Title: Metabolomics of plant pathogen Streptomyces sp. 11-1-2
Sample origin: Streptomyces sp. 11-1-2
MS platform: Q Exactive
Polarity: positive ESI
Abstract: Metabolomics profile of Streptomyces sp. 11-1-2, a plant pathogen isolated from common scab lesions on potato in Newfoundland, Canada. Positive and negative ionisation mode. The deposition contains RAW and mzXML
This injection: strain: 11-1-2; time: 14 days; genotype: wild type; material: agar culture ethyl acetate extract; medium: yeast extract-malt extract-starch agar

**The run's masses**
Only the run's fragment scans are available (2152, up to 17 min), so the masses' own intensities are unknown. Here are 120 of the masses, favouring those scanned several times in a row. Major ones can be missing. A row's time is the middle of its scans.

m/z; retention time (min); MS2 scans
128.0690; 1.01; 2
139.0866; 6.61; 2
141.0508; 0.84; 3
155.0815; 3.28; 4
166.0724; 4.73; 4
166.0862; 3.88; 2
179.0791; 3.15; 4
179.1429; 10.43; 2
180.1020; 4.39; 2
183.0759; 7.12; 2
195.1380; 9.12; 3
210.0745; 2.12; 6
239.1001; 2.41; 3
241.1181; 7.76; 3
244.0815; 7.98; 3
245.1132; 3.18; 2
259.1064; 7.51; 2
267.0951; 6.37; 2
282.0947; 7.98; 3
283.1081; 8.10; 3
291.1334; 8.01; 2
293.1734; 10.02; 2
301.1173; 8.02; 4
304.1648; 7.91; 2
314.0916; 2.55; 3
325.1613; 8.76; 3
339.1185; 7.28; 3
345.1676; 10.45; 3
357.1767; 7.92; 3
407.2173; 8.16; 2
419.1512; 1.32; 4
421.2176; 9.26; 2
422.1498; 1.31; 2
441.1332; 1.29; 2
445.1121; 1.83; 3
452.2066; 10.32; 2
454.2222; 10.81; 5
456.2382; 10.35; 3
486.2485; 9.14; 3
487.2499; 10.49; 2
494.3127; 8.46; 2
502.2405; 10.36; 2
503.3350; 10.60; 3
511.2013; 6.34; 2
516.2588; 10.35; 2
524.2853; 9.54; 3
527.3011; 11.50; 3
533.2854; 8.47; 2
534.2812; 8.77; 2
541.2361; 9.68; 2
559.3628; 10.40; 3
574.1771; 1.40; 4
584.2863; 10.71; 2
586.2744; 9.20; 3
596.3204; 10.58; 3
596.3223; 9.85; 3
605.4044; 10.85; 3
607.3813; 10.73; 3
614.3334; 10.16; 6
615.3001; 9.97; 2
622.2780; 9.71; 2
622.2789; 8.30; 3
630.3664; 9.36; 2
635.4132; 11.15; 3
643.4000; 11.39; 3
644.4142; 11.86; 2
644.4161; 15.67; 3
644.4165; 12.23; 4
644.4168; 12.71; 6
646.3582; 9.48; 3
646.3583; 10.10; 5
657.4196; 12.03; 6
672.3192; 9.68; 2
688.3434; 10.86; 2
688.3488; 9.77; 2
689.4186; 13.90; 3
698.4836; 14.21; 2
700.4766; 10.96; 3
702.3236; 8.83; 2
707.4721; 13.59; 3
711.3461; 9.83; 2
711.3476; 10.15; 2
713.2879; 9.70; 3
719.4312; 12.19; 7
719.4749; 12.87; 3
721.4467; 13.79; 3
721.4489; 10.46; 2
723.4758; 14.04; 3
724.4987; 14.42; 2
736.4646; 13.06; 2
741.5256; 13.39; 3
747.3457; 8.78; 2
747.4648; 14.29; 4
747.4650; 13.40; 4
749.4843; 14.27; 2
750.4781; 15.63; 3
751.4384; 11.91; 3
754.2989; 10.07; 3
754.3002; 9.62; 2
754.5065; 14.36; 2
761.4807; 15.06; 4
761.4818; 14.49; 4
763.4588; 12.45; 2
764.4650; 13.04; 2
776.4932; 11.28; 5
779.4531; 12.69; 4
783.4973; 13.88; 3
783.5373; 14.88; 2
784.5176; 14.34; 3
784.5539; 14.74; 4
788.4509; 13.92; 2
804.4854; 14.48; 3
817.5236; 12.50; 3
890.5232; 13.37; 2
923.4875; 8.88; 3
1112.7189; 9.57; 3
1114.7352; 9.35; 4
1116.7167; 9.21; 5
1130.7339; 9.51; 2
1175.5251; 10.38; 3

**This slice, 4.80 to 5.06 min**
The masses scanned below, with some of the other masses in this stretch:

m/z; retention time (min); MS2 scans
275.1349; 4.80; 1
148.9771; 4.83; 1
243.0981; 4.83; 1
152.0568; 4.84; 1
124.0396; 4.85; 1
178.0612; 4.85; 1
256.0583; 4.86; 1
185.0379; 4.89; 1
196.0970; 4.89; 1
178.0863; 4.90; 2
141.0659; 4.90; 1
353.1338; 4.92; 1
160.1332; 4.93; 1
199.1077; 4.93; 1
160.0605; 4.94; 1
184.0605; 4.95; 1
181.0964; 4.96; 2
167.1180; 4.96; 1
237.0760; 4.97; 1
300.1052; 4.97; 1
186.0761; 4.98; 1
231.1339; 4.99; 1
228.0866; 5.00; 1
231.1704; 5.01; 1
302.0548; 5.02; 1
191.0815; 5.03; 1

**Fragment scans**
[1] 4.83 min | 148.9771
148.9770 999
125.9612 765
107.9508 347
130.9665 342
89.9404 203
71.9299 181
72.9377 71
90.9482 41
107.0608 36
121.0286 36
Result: Reads as iron adduct ion (FeC2H7NO3+).

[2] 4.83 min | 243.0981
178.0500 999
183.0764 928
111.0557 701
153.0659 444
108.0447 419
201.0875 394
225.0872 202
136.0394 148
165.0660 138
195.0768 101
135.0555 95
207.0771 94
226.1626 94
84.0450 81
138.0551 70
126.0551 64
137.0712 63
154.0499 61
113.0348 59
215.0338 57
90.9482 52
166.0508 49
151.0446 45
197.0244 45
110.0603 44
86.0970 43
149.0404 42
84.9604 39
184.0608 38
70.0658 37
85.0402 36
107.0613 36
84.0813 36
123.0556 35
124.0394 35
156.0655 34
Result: Best ion formula, uncertain: C10H15N2O5+.
Peaks:
  84.0450 = C4H6NO+
  86.0970 = C5H12N+
  108.0447 = C6H6NO+
  110.0603 = C6H8NO+
  111.0557 = C5H7N2O+
  113.0348 = C4H5N2O2+
  126.0551 = C6H8NO2+
  135.0555 = C7H7N2O+
  136.0394 = C7H6NO2+
  137.0712 = C7H9N2O+
  138.0551 = C7H8NO2+
  153.0659 = C7H9N2O2+ loss of C3H6O3
  154.0499 = C7H8NO3+ loss of C3H7NO2
  165.0660 = C8H9N2O2+ loss of C2H6O3
  166.0508 = C8H8NO3+ loss of C2H7NO2
  178.0500 = C9H8NO3+
  183.0764 = C8H11N2O3+ loss of C2H4O2
  195.0768 = C9H11N2O3+ loss of CH4O2
  201.0875 = C8H13N2O4+ loss of C2H2O
  207.0771 = C10H11N2O3+ loss of 2 H2O
  225.0872 = C10H13N2O4+ loss of H2O
Chance of each structure for C10H14N2O5 [M+H]+:
  14% Cn1cc(C2CC(O)C(CO)O2)c(O)nc1=O
  6% CC1=CN2C(NC1=O)OC1C(O)C(CO)OC12
  80% not listed

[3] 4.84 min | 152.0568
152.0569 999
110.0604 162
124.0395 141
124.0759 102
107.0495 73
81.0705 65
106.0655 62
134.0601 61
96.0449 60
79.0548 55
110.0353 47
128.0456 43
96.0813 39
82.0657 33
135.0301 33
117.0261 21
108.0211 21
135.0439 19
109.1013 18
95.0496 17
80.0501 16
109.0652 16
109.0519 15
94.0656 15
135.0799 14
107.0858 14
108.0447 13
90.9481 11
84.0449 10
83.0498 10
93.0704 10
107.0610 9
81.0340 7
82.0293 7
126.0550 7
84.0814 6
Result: Composition C5H6N5O+; not identified further. This scan alone may not settle the call.

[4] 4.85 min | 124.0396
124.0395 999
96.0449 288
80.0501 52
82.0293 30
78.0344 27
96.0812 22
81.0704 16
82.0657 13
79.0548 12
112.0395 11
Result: [M+H]+ of C6H5NO2; probably nicotinic acid, O=C(O)c1cccnc1 or a near isomer. Class: Pyridines and derivatives.
Peaks:
  78.0344 = C5H4N+ loss of CH2O2
  80.0501 = C5H6N+ loss of CO2
  82.0293 = C4H4NO+ loss of C2H2O
  96.0449 = C5H6NO+ loss of CO
  124.0395 = C6H6NO2+ precursor
Chance of each structure for C6H5NO2 [M+H]+:
  48% nicotinic acid, O=C(O)c1cccnc1
  7% Isonicotinic acid, O=C(O)c1ccncc1
  3% 1,4-dihydrofuro[3,4-b]pyrrol-6-one, O=C1OCc2cc[nH]c21
  42% not listed

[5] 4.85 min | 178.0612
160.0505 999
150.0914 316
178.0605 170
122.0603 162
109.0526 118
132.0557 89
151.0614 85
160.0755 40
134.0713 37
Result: Ion C8H8N3O2+, likely [M+H]+ of C8H7N3O2; structure open.
Peaks:
  109.0526 = C6H7NO+•
  122.0603 = C7H8NO+ loss of CN2O
  132.0557 = C7H6N3+ loss of CH2O2
  160.0505 = C8H6N3O+ loss of H2O
  178.0605 = C8H8N3O2+ precursor

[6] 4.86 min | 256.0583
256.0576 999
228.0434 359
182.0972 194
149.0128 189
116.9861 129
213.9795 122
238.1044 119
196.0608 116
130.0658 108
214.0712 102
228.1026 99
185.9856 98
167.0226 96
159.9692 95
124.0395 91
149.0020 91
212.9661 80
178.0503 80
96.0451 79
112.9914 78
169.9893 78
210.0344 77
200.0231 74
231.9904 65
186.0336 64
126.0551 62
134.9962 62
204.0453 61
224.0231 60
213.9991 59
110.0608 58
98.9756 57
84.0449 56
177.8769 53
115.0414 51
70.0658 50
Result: Low-mass fragments fit 130.0658 C9H8N+, 126.0551 C6H8NO2+, 124.0395 C6H6NO2+, 84.0449 C4H6NO+. No confident formula. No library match.

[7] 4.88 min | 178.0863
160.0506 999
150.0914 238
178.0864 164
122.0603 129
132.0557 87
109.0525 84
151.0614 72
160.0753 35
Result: Ion C10H12NO2+, likely [M+H]+ of C10H11NO2; structure open.

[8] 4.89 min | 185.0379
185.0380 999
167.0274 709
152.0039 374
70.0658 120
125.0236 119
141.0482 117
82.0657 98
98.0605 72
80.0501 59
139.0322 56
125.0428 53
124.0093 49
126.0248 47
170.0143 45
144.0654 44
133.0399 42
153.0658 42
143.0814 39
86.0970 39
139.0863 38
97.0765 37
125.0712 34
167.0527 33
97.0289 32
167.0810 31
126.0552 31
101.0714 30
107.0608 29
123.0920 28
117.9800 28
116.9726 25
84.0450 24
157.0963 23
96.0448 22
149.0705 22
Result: Ion C7H9N2O2S+, likely [M+H]+ of C7H8N2O2S; structure open.
Peaks:
  70.0658 = C4H8N+
  80.0501 = C5H6N+
  82.0657 = C5H8N+
  97.0289 = C5H5O2+ loss of C2H4N2S
  97.0765 = C5H9N2+ loss of C2O2S
  98.0605 = C5H8NO+ loss of C2HNOS
  107.0608 = C6H7N2+ loss of CH2O2S
  125.0712 = C6H9N2O+ loss of COS
  126.0552 = C6H8NO2+ loss of CHNS
  133.0399 = C7H5N2O+
  139.0322 = C6H7N2S+ loss of CH2O2
  141.0482 = C6H9N2S+ loss of CO2
  152.0039 = C6H4N2OS+•
  153.0658 = C7H9N2O2+ loss of S
  167.0274 = C7H7N2OS+ loss of H2O
  185.0380 = C7H9N2O2S+ precursor
Chance of each structure for C7H8N2O2S [M+H]+:
  10% 3-amino-2-methylsulfanylpyridine-4-carboxylic acid, CSc1nccc(C(=O)O)c1N
  90% not listed

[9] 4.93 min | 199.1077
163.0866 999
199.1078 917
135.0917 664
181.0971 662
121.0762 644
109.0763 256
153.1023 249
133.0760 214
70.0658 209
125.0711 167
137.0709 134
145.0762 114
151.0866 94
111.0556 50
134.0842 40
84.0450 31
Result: Ion C9H15N2O3+, likely [M+H]+ of C9H14N2O3; structure open. Class: Diazines.
Peaks:
  70.0658 = C4H8N+
  109.0763 = C6H9N2+ loss of C3H6O3
  111.0556 = C5H7N2O+ loss of C4H8O2
  121.0762 = C7H9N2+ loss of C2H6O3
  125.0711 = C6H9N2O+ loss of C3H6O2
  133.0760 = C8H9N2+
  135.0917 = C8H11N2+ loss of CH2O2 + H2O
  137.0709 = C7H9N2O+ loss of C2H6O2
  145.0762 = C9H9N2+ loss of 3 H2O
  151.0866 = C8H11N2O+ loss of CH4O2
  153.1023 = C8H13N2O+ loss of CH2O2
  163.0866 = C9H11N2O+ loss of 2 H2O
  181.0971 = C9H13N2O2+ loss of H2O
  199.1078 = C9H15N2O3+ precursor
Chance of each structure for C9H14N2O3 [M+H]+:
  26% 2-Methyl-3-(2',3',4'-trihydroxybutyl)pyrazine, Cc1nccnc1CC(O)C(O)CO
  22% 4-(6-methylpyrazin-2-yl)butane-1,2,3-triol, Cc1cncc(CC(O)C(O)CO)n1
  52% not listed

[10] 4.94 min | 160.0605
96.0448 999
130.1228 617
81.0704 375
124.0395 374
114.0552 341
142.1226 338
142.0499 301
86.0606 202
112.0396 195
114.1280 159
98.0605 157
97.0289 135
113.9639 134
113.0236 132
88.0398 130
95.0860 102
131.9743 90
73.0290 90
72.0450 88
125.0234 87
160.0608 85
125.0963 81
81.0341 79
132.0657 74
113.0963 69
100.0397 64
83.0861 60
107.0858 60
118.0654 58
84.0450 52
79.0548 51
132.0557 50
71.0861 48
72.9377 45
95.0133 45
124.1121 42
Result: Composition C6H10NO4+; not identified further.
Peaks:
  72.0450 = C3H6NO+ loss of C3H4O3
  73.0290 = C3H5O2+ loss of C3H5NO2
  81.0341 = C5H5O+ loss of CH5NO3
  84.0450 = C4H6NO+ loss of C2H4O3
  86.0606 = C4H8NO+ loss of C2H2O3
  88.0398 = C3H6NO2+ loss of C3H4O2
  95.0133 = C5H3O2+
  96.0448 = C5H6NO+ loss of CH2O2 + H2O
  97.0289 = C5H5O2+ loss of CH5NO2
  98.0605 = C5H8NO+ loss of CH2O3
  100.0397 = C4H6NO2+ loss of C2H4O2
  112.0396 = C5H6NO2+ loss of CH4O2
  113.0236 = C5H5O3+ loss of CH5NO
  114.0552 = C5H8NO2+ loss of CH2O2
  124.0395 = C6H6NO2+ loss of 2 H2O
  125.0234 = C6H5O3+ loss of H2O + NH3
  132.0657 = C5H10NO3+ loss of CO
  142.0499 = C6H8NO3+ loss of H2O
  160.0608 = C6H10NO4+ precursor

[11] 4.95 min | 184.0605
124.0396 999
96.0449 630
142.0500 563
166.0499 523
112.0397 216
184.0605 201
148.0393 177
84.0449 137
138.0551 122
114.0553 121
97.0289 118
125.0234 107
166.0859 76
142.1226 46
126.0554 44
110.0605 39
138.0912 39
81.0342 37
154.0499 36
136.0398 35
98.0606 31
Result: Composition C8H10NO4+; not identified further.
Peaks:
  84.0449 = C4H6NO+
  96.0449 = C5H6NO+ loss of C3H4O3
  97.0289 = C5H5O2+ loss of C3H5NO2
  112.0397 = C5H6NO2+ loss of C3H4O2
  114.0553 = C5H8NO2+ loss of C3H2O2
  124.0396 = C6H6NO2+ loss of C2H4O2
  125.0234 = C6H5O3+ loss of C2H5NO
  126.0554 = C6H8NO2+ loss of C2H2O2
  138.0551 = C7H8NO2+ loss of CH2O2
  142.0500 = C6H8NO3+ loss of C2H2O
  148.0393 = C8H6NO2+ loss of 2 H2O
  166.0499 = C8H8NO3+ loss of H2O
  184.0605 = C8H10NO4+ precursor

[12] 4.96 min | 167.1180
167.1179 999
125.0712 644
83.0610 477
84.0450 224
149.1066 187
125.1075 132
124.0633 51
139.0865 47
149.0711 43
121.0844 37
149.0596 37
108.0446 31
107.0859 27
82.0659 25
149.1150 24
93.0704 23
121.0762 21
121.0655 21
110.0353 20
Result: Ion C9H15N2O+, likely [M+H]+ of C9H14N2O; structure open.
Peaks:
  83.0610 = C4H7N2+ loss of C5H8O
  84.0450 = C4H6NO+ loss of C5H9N
  107.0859 = C8H11+ loss of CH4N2O
  108.0446 = C6H6NO+ loss of C3H9N
  125.0712 = C6H9N2O+ loss of C3H6
  125.1075 = C7H13N2+ loss of C2H2O
  139.0865 = C7H11N2O+ loss of C2H4
  149.1066 = C9H13N2+ loss of H2O
  167.1179 = C9H15N2O+ precursor

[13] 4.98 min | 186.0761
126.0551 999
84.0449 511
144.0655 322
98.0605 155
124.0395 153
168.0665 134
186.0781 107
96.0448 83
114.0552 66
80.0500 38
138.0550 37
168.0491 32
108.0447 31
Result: Composition C8H12NO4+; not identified further.
Peaks:
  84.0449 = C4H6NO+
  96.0448 = C5H6NO+ loss of C3H6O3
  98.0605 = C5H8NO+ loss of C3H4O3
  114.0552 = C5H8NO2+ loss of C3H4O2
  124.0395 = C6H6NO2+ loss of C2H6O2
  126.0551 = C6H8NO2+ loss of C2H4O2
  144.0655 = C6H10NO3+ loss of C2H2O
  168.0665 = C8H10NO3+ loss of H2O
  186.0781 = C8H12NO4+ precursor

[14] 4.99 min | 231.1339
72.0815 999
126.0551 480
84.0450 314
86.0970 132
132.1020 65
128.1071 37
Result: Composition C10H19N2O4+; not identified further.
Peaks:
  72.0815 = C4H10N+
  84.0450 = C4H6NO+
  86.0970 = C5H12N+
  126.0551 = C6H8NO2+
  132.1020 = C6H14NO2+ loss of C4H5NO2

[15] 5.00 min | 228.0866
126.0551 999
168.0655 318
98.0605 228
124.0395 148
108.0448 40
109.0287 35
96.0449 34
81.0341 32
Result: Composition C10H14NO5+; not identified further.
Peaks:
  98.0605 = C5H8NO+
  108.0448 = C6H6NO+
  124.0395 = C6H6NO2+
  126.0551 = C6H8NO2+
  168.0655 = C8H10NO3+ loss of C2H4O2

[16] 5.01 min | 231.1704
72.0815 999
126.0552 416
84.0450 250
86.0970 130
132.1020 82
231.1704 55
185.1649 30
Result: Ion C11H23N2O3+, likely [M+H]+ of C11H22N2O3; structure open. Class: Carboxylic acids and derivatives.
Peaks:
  72.0815 = C4H10N+
  84.0450 = C4H6NO+
  86.0970 = C5H12N+
  126.0552 = C6H8NO2+
  132.1020 = C6H14NO2+ loss of C5H9NO
  231.1704 = C11H23N2O3+ precursor

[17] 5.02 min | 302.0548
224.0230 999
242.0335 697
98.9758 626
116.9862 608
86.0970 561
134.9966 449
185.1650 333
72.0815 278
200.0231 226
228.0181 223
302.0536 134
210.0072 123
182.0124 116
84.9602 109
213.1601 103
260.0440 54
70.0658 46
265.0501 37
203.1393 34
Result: Neutral losses: C2H4O2 to 242.0335, C8H13NO5 to 98.9758. Low-mass fragments fit 86.0970 C5H12N+. No confident formula. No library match.

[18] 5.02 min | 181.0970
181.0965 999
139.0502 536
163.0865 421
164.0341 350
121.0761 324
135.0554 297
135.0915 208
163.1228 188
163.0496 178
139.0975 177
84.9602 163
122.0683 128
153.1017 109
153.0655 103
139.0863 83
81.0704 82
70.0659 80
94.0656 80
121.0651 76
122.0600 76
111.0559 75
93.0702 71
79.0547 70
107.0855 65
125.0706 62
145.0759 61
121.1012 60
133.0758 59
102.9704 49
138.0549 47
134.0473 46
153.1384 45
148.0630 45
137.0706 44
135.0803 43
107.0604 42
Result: Composition C9H13N2O2+; not identified further.
Peaks:
  70.0659 = C4H8N+
  79.0547 = C6H7+
  81.0704 = C6H9+
  93.0702 = C7H9+ loss of C2H4N2O2
  94.0656 = C6H8N+ loss of C3H5NO2
  107.0604 = C6H7N2+ loss of C3H6O2
  107.0855 = C8H11+ loss of CH2N2O2
  111.0559 = C5H7N2O+ loss of C4H6O
  121.0651 = C8H9O+ loss of CH4N2O
  121.0761 = C7H9N2+ loss of C2H4O2
  122.0600 = C7H8NO+ loss of C2H5NO
  125.0706 = C6H9N2O+ loss of C3H4O
  133.0758 = C8H9N2+ loss of CH4O2
  135.0554 = C7H7N2O+ loss of C2H6O
  135.0915 = C8H11N2+ loss of CH2O2
  137.0706 = C7H9N2O+ loss of C2H4O
  138.0549 = C7H8NO2+ loss of C2H5N
  139.0502 = C6H7N2O2+ loss of C3H6
  139.0863 = C7H11N2O+ loss of C2H2O
  145.0759 = C9H9N2+ loss of 2 H2O
  153.0655 = C7H9N2O2+ loss of C2H4
  153.1017 = C8H13N2O+ loss of CO
  163.0865 = C9H11N2O+ loss of H2O
  181.0965 = C9H13N2O2+ precursor

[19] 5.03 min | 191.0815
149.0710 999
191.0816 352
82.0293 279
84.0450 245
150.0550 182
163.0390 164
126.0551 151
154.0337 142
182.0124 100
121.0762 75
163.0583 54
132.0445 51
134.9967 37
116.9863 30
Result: Composition C10H11N2O2+; not identified further.
Peaks:
  82.0293 = C4H4NO+
  84.0450 = C4H6NO+
  121.0762 = C7H9N2+ loss of C3H2O2
  126.0551 = C6H8NO2+ loss of C4H3N
  132.0445 = C8H6NO+ loss of C2H5NO
  149.0710 = C8H9N2O+ loss of C2H2O
  150.0550 = C8H8NO2+ loss of C2H3N
  191.0816 = C10H11N2O2+ precursor

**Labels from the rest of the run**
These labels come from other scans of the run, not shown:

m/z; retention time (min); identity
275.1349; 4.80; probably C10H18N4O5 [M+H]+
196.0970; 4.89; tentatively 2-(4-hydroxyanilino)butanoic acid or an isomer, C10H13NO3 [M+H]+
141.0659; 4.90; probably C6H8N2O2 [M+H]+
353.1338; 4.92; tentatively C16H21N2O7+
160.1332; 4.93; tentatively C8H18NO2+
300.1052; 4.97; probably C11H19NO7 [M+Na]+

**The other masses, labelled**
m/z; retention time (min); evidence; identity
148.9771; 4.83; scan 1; probably an iron adduct ion
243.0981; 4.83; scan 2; tentatively C10H15N2O5+
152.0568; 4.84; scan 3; probably C5H6N5O+
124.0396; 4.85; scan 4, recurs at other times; likely nicotinic acid or an isomer, C6H5NO2 [M+H]+ (perhaps background, or a peak's tail)
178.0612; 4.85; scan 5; probably C8H7N3O2 [M+H]+
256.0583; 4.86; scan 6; unknown
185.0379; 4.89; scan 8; probably C7H8N2O2S [M+H]+
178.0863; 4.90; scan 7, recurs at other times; probably C10H11NO2 [M+H]+ (perhaps background, or a peak's tail)
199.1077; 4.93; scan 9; probably C9H14N2O3 [M+H]+
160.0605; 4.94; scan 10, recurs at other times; C6H10NO4+ (perhaps background, or a peak's tail)
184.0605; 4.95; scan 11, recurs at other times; C8H10NO4+ (perhaps background, or a peak's tail)
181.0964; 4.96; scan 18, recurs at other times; C9H13N2O2+ (perhaps background, or a peak's tail)
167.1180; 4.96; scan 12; probably C9H14N2O [M+H]+
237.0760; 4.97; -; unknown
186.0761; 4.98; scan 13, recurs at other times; C8H12NO4+ (perhaps background, or a peak's tail)
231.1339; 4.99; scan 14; C10H19N2O4+
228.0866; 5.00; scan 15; C10H14NO5+
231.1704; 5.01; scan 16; probably C11H22N2O3 [M+H]+
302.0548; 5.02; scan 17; unknown
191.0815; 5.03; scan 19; C10H11N2O2+